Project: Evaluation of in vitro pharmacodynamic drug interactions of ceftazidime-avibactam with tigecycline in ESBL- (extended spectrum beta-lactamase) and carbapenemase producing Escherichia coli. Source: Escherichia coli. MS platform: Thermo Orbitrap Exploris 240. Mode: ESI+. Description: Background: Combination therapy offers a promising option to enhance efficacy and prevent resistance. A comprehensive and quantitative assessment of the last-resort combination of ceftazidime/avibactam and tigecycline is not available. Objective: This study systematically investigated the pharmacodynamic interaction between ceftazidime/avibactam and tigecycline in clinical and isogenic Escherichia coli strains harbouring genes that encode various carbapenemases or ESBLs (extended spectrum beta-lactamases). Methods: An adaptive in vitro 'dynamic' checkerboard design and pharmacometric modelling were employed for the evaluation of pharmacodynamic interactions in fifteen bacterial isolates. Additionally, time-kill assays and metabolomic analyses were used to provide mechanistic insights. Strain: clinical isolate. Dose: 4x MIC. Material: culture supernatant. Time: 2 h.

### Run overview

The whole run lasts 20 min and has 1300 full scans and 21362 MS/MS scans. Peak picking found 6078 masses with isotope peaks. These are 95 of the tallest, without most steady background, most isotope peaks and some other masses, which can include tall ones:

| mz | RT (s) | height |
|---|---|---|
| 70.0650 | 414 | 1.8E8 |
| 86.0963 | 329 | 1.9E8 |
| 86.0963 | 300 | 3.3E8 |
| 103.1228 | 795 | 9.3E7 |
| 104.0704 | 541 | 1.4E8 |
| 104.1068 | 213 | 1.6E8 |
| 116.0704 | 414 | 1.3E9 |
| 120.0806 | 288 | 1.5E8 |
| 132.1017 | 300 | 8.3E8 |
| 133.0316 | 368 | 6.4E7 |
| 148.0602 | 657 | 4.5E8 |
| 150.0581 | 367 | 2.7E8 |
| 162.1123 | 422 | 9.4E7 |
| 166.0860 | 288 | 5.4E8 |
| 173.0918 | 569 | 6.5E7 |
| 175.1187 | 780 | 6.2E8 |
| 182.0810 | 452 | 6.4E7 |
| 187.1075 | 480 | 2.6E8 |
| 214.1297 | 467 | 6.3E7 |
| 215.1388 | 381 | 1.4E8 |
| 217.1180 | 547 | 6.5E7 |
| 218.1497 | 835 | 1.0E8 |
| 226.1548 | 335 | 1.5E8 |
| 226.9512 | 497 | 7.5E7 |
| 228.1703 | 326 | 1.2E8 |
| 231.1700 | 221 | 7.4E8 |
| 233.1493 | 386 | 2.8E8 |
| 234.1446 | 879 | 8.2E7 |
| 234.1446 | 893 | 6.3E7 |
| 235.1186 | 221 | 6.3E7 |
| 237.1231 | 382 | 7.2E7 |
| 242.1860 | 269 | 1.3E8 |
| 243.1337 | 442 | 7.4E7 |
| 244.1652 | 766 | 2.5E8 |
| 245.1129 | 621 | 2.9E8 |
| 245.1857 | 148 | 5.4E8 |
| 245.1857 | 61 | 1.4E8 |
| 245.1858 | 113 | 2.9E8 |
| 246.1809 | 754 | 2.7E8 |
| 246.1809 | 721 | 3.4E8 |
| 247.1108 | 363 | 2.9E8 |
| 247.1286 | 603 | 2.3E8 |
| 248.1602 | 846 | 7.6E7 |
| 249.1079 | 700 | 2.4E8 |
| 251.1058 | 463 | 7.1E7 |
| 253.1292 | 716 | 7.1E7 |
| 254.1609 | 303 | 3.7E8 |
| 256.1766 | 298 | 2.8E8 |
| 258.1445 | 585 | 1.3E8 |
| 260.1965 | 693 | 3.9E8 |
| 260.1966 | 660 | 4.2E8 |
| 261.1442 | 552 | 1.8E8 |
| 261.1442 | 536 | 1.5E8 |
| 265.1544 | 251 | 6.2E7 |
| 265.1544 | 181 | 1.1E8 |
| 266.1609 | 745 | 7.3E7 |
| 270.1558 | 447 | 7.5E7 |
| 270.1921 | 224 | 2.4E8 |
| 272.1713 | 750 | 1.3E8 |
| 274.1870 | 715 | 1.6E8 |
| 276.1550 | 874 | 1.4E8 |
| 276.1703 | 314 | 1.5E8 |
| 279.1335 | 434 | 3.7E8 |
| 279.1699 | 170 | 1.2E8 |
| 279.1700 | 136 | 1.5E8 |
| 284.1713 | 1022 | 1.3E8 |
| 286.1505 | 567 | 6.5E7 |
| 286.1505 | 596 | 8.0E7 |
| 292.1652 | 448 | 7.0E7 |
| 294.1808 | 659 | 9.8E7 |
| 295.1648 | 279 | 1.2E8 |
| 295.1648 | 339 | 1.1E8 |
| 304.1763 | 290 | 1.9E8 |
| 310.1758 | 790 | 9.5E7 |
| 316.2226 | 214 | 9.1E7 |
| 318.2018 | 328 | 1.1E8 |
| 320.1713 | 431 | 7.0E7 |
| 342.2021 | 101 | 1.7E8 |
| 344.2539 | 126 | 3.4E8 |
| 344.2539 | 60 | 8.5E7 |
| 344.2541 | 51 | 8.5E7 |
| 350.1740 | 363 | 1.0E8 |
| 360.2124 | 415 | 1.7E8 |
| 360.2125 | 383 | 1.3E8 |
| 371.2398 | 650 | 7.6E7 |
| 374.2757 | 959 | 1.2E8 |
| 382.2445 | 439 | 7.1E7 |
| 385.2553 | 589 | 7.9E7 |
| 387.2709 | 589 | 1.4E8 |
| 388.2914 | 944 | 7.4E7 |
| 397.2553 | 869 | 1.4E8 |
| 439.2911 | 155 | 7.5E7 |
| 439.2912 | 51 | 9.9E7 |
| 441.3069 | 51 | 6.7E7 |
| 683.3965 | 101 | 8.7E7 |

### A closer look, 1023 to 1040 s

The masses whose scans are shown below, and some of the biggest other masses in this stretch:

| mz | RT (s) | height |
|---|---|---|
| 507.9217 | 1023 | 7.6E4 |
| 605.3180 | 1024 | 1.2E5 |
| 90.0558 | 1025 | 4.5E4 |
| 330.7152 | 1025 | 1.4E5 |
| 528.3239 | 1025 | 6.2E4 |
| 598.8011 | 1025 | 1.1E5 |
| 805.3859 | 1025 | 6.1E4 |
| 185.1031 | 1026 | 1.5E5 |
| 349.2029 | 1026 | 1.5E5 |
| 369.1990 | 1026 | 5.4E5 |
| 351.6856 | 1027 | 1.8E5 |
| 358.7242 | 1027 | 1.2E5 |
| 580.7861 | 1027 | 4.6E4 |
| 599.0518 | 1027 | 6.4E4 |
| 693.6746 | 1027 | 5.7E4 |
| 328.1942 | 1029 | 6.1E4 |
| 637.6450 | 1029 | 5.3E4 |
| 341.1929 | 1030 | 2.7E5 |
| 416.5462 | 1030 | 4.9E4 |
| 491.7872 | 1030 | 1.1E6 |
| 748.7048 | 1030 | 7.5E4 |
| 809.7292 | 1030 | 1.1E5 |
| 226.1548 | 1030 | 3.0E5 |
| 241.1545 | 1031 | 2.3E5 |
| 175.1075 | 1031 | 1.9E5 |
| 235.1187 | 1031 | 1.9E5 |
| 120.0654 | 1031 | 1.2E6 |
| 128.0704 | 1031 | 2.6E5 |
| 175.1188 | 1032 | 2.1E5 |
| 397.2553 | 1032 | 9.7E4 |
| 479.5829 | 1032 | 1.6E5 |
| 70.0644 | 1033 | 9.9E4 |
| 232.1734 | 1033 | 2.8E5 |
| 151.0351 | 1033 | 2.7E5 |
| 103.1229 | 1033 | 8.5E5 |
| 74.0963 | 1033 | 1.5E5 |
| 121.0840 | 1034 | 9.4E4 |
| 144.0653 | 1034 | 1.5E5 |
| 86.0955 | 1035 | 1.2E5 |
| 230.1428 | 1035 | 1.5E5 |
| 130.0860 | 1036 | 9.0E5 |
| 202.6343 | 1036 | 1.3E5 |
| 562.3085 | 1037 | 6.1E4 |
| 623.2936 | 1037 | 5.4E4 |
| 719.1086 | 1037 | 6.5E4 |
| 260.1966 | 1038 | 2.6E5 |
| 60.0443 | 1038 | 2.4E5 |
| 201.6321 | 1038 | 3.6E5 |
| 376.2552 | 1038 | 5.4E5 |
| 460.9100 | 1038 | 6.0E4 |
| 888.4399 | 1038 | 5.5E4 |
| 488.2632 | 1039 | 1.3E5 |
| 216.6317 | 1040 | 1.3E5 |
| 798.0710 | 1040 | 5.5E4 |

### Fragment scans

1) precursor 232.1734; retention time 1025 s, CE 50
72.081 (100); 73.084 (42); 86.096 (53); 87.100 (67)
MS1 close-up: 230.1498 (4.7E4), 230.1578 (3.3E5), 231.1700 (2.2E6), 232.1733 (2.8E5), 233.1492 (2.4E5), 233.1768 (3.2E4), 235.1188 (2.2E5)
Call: [M+H]+ of C11H22N2O3; a weak lead is ValylIsoleucine, CCC(C)C(NC(=O)C(N)C(C)C)C(=O)O or something close to it. Likely class: Carboxylic acids and derivatives. The selected precursor is its M+1 isotope peak.

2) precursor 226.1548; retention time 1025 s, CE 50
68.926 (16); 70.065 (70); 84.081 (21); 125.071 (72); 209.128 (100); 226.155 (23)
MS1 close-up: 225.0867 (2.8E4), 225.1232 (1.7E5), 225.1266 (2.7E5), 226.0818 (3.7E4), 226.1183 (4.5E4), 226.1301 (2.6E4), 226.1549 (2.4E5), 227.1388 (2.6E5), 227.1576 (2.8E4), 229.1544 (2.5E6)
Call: Ion C11H20N3O2+, likely [M+H]+ of C11H19N3O2; structure open. Likely class: Carboxylic acids and derivatives.
Assigned peaks:
70.065 C4H8N+
84.081 C5H10N+
125.071 C6H9N2O+
209.128 C11H17N2O2+
226.155 precursor

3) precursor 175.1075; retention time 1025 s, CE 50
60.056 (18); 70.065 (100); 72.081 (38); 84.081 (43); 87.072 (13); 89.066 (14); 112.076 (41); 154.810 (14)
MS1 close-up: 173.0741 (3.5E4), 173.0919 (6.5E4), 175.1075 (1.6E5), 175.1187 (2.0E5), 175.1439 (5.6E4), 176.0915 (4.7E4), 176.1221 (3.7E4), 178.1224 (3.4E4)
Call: Ion formula C7H15N2O3+; adduct and structure open. Likely class: Carboxylic acids and derivatives.
Ranked candidates for C7H14N2O3 [M+H]+:
N-epsilon-Formyl-L-lysine, NC(CCCCNC=O)C(=O)O: 0.19
none of these: 0.81
Assigned peaks:
70.065 C4H8N+
72.081 C4H10N+
84.081 C5H10N+
112.076 C6H10NO+

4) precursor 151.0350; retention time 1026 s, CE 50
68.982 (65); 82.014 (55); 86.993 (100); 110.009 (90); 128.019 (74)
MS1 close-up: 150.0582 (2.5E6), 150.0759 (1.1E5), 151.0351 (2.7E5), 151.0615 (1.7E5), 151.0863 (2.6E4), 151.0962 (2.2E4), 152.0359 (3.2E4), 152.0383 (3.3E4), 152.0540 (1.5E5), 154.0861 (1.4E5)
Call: Reads as magnesium adduct ion (MgC5H7N2O2+).

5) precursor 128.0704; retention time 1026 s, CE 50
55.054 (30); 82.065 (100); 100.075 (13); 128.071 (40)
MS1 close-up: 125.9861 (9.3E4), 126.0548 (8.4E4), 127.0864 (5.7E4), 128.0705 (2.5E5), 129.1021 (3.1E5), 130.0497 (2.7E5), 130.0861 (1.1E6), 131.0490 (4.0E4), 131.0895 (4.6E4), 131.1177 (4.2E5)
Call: Ion formula C6H10NO2+; adduct and structure open.
Ranked candidates:
O=C(O)C1=NCCCC1 as [M+H]+: 0.31
Isoguvacine, O=C(O)C1=CCNCC1 as [M+H]+: 0.07
O=C(O)C1CCC(O)CN1 as [M+H-H2O]+: 0.04
4-Methylene-proline, C=C1CNC(C(=O)O)C1 as [M+H]+: 0.04
none of these: 0.54
Assigned peaks:
55.054 C4H7+
82.065 C5H8N+
100.075 C5H10NO+
128.071 precursor

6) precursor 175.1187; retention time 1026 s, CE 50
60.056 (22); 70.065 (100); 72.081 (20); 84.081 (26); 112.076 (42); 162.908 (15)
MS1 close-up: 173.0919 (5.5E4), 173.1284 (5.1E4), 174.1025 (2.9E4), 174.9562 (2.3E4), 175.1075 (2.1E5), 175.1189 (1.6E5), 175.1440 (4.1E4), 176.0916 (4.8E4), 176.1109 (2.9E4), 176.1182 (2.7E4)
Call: [M+H]+ of C6H14N4O2, probably Arginine, NC(N)=NCCCC(N)C(=O)O. Likely class: Carboxylic acids and derivatives. The spectrum may be mixed.
Ranked candidates for C6H14N4O2 [M+H]+:
Arginine, NC(N)=NCCCC(N)C(=O)O: 0.75
none of these: 0.25
Assigned peaks:
70.065 C4H8N+
72.081 C4H10N+
84.081 C5H10N+

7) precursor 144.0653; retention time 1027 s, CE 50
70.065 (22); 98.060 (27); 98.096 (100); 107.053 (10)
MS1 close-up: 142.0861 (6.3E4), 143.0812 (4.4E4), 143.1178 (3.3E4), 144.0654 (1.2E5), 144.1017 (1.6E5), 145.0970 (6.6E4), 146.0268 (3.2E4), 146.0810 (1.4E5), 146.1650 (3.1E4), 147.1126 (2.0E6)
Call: Ion C6H10NO3+, likely [M+H]+ of C6H9NO3; structure open. Much of the strong signal is not assigned to this ion. The spectrum may be mixed.

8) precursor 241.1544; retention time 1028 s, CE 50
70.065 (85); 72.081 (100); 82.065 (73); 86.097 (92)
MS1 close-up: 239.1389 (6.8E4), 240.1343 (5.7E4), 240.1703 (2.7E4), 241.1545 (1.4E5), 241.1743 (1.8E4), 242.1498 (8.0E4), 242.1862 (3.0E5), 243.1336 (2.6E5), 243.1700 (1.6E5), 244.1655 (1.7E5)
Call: Ion C12H21N2O3+, likely [M+H]+ of C12H20N2O3; structure open. Likely class: Carboxylic acids and derivatives.
Assigned peaks:
70.065 C4H8N+
72.081 C4H10N+
82.065 C5H8N+
86.097 C5H12N+

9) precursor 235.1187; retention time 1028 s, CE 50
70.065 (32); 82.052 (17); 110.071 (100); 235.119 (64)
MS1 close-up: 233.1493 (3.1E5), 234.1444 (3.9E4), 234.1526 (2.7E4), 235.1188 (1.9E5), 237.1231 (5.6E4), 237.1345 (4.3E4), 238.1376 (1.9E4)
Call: [M+H]+ of C11H14N4O2, probably Cyclo(his-pro), O=C1C(Cc2cnc[nH]2)N=C(O)C2CCCN12. Likely class: Carboxylic acids and derivatives.
Ranked candidates for C11H14N4O2 [M+H]+:
Cyclo(his-pro), O=C1C(Cc2cnc[nH]2)N=C(O)C2CCCN12: 0.85
none of these: 0.15
Assigned peaks:
70.065 C4H8N+ pyrrolinium (proline/pyrrolidine immonium)
110.071 C5H8N3+ histidine immonium
235.119 precursor

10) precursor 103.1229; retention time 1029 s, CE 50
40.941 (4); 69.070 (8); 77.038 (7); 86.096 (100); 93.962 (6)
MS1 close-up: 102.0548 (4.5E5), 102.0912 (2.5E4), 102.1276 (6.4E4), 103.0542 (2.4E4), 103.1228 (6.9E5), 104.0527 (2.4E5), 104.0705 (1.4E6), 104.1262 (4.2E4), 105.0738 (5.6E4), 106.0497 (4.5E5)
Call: Ion C5H15N2+, likely [M+H]+ of C5H14N2; structure open. Likely class: Organonitrogen compounds.
Ranked candidates for C5H14N2 [M+H]+:
Cadaverine, NCCCCCN: 0.08
Dimethylaminopropylamine, CN(C)CCCN: 0.06
N'-methyl-N'-propan-2-ylmethanediamine, CC(C)N(C)CN: 0.05
N-Isopropylethylenediamine, CC(C)NCCN: 0.04
2-methylbutane-1,1-diamine, CCC(C)C(N)N: 0.03
none of these: 0.74
Assigned peaks:
86.096 C5H12N+

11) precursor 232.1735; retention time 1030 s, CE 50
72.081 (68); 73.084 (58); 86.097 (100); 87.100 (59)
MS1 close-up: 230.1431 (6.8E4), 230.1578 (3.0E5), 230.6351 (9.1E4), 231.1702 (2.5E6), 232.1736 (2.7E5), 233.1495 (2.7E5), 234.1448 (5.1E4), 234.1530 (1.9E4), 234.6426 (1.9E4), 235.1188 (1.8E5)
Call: [M+H]+ of C11H22N2O3; a weak lead is ValylIsoleucine, CCC(C)C(NC(=O)C(N)C(C)C)C(=O)O or something close to it. Likely class: Carboxylic acids and derivatives. The selected precursor is its M+1 isotope peak.

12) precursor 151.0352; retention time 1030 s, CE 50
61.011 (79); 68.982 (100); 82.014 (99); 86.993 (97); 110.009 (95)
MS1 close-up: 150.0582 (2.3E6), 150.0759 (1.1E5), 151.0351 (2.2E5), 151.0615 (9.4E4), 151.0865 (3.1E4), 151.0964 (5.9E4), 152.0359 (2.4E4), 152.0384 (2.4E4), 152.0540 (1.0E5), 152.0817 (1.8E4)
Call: Reads as magnesium adduct ion (MgC5H7N2O2+).

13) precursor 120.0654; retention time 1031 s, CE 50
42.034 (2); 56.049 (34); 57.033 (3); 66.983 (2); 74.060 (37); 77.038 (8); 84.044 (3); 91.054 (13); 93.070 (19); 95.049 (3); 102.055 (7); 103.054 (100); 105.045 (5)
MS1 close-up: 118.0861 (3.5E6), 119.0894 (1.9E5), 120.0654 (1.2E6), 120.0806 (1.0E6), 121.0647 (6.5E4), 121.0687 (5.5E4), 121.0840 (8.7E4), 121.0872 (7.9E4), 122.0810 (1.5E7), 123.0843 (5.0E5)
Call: Ion formula C4H10NO3+; adduct and structure open.

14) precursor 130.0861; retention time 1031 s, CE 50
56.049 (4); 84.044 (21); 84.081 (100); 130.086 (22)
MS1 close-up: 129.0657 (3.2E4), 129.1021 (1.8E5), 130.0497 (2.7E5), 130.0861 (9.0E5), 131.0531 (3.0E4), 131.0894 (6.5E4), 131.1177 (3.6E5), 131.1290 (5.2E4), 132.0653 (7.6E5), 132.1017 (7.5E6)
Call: [M+H]+ of C6H11NO2; best candidate, uncertain: Pipecolic acid, O=C(O)C1CCCCN1. Likely class: Carboxylic acids and derivatives.
Ranked candidates for C6H11NO2 [M+H]+:
Pipecolic acid, O=C(O)C1CCCCN1: 0.70
none of these: 0.30
Assigned peaks:
56.049 C3H6N+
84.044 C4H6NO+
84.081 C5H10N+
130.086 precursor

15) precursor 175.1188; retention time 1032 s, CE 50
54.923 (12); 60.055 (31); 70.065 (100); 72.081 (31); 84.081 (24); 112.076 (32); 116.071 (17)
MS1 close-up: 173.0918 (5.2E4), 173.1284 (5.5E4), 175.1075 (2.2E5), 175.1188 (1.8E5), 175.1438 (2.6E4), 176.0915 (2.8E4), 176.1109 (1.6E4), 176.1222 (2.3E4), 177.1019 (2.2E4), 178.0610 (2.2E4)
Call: [M+H]+ of C6H14N4O2, probably Arginine, NC(N)=NCCCC(N)C(=O)O. Likely class: Carboxylic acids and derivatives. The spectrum may be mixed.
Ranked candidates for C6H14N4O2 [M+H]+:
Arginine, NC(N)=NCCCC(N)C(=O)O: 0.79
none of these: 0.21
Assigned peaks:
70.065 C4H8N+
72.081 C4H10N+
84.081 C5H10N+
116.071 C5H10NO2+ (piece *CCCC(N)C(=O)O)

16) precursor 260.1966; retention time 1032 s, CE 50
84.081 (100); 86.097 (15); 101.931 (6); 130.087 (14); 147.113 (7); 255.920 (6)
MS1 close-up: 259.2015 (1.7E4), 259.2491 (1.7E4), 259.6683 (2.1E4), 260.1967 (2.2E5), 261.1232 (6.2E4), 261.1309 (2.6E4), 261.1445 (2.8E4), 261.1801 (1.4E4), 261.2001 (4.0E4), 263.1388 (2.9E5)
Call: [M+H]+ of C12H25N3O3; a weak lead is H-Lys-Leu-OH, CC(C)CC(NC(=O)C(N)CCCCN)C(=O)O or something close to it. Likely class: Carboxylic acids and derivatives.
Assigned peaks:
84.081 C5H10N+
86.097 C5H12N+
130.087 C6H12NO2+
147.113 C6H15N2O2+

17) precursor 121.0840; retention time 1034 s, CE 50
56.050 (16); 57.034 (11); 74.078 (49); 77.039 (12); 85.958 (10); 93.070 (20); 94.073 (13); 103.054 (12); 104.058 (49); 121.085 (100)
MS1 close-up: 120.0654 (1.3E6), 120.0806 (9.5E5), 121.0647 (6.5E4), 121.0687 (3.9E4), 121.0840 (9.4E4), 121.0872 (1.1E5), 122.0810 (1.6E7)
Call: Ion formula C8H10N+; adduct and structure open. The selected precursor is its M+1 isotope peak. The spectrum may be mixed.

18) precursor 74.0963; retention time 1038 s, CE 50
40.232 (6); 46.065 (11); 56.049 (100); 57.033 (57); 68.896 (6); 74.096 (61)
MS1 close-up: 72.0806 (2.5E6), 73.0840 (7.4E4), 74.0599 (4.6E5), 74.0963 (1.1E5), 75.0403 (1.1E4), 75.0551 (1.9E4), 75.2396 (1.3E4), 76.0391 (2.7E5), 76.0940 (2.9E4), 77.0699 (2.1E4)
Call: Best ion formula, uncertain: C4H12N+. The spectrum may be mixed.

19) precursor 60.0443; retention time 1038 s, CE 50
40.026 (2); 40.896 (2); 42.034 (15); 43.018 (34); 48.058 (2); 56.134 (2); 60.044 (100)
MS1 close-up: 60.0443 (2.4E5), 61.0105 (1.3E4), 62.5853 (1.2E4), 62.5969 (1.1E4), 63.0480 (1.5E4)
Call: Ion formula C2H6NO+; adduct and structure open. May be an in-source fragment.
Assigned peaks:
42.034 C2H4N+
43.018 C2H3O+
60.044 precursor

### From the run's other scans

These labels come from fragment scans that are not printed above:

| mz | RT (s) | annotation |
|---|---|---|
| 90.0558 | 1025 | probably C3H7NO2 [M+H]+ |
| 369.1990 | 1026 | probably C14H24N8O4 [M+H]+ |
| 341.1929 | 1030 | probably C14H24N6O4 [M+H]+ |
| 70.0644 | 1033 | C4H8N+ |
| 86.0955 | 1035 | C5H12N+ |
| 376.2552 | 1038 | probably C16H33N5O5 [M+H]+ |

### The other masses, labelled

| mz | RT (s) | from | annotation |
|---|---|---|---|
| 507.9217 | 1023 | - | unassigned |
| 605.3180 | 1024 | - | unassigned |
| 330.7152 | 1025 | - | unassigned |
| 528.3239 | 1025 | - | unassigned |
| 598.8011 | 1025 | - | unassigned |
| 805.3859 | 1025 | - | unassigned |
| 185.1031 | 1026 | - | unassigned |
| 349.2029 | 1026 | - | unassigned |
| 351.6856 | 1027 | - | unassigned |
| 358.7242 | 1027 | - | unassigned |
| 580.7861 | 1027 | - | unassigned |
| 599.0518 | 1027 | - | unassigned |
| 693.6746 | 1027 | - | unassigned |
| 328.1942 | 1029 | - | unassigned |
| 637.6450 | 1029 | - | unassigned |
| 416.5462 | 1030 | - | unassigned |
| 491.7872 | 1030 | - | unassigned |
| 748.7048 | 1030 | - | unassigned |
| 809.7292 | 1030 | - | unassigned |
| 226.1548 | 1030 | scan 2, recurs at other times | probably C11H19N3O2 [M+H]+ (perhaps background, or a peak's tail) |
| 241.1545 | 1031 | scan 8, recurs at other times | probably C12H20N2O3 [M+H]+ (perhaps background, or a peak's tail) |
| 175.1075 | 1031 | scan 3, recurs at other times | C7H15N2O3+ (perhaps background, or a peak's tail) |
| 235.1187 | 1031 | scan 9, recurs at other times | likely Cyclo(his-pro), C11H14N4O2 [M+H]+ (perhaps background, or a peak's tail) |
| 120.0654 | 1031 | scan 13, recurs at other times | probably C4H10NO3+ (perhaps background, or a peak's tail) |
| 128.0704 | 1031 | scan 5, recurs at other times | C6H10NO2+ (perhaps background, or a peak's tail) |
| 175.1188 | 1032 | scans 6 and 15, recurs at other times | likely Arginine, C6H14N4O2 [M+H]+ (the spectrum may be mixed) (perhaps background, or a peak's tail) |
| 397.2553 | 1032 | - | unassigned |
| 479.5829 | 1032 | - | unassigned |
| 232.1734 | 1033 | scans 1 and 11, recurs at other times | perhaps an isotope peak of C11H23N2O3+ (perhaps background, or a peak's tail) |
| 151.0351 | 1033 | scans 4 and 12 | probably a magnesium adduct ion |
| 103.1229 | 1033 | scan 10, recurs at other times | probably C5H14N2 [M+H]+ (perhaps background, or a peak's tail) |
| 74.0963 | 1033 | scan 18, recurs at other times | tentatively C4H12N+ (the spectrum may be mixed) (perhaps background, or a peak's tail) |
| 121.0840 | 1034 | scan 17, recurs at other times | perhaps an isotope peak of C8H10N+ (perhaps background, or a peak's tail) |
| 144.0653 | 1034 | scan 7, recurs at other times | probably C6H9NO3 [M+H]+ (the spectrum may be mixed) (perhaps background, or a peak's tail) |
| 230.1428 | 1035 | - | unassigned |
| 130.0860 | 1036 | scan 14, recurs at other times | tentatively Pipecolic acid, C6H11NO2 [M+H]+ (perhaps background, or a peak's tail) |
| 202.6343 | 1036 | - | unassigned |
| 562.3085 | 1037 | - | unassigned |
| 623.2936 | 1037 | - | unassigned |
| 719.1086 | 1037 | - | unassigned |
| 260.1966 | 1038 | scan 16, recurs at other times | tentatively H-Lys-Leu-OH or an isomer, C12H25N3O3 [M+H]+ (perhaps background, or a peak's tail) |
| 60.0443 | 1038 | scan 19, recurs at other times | C2H6NO+ (perhaps background, or a peak's tail) |
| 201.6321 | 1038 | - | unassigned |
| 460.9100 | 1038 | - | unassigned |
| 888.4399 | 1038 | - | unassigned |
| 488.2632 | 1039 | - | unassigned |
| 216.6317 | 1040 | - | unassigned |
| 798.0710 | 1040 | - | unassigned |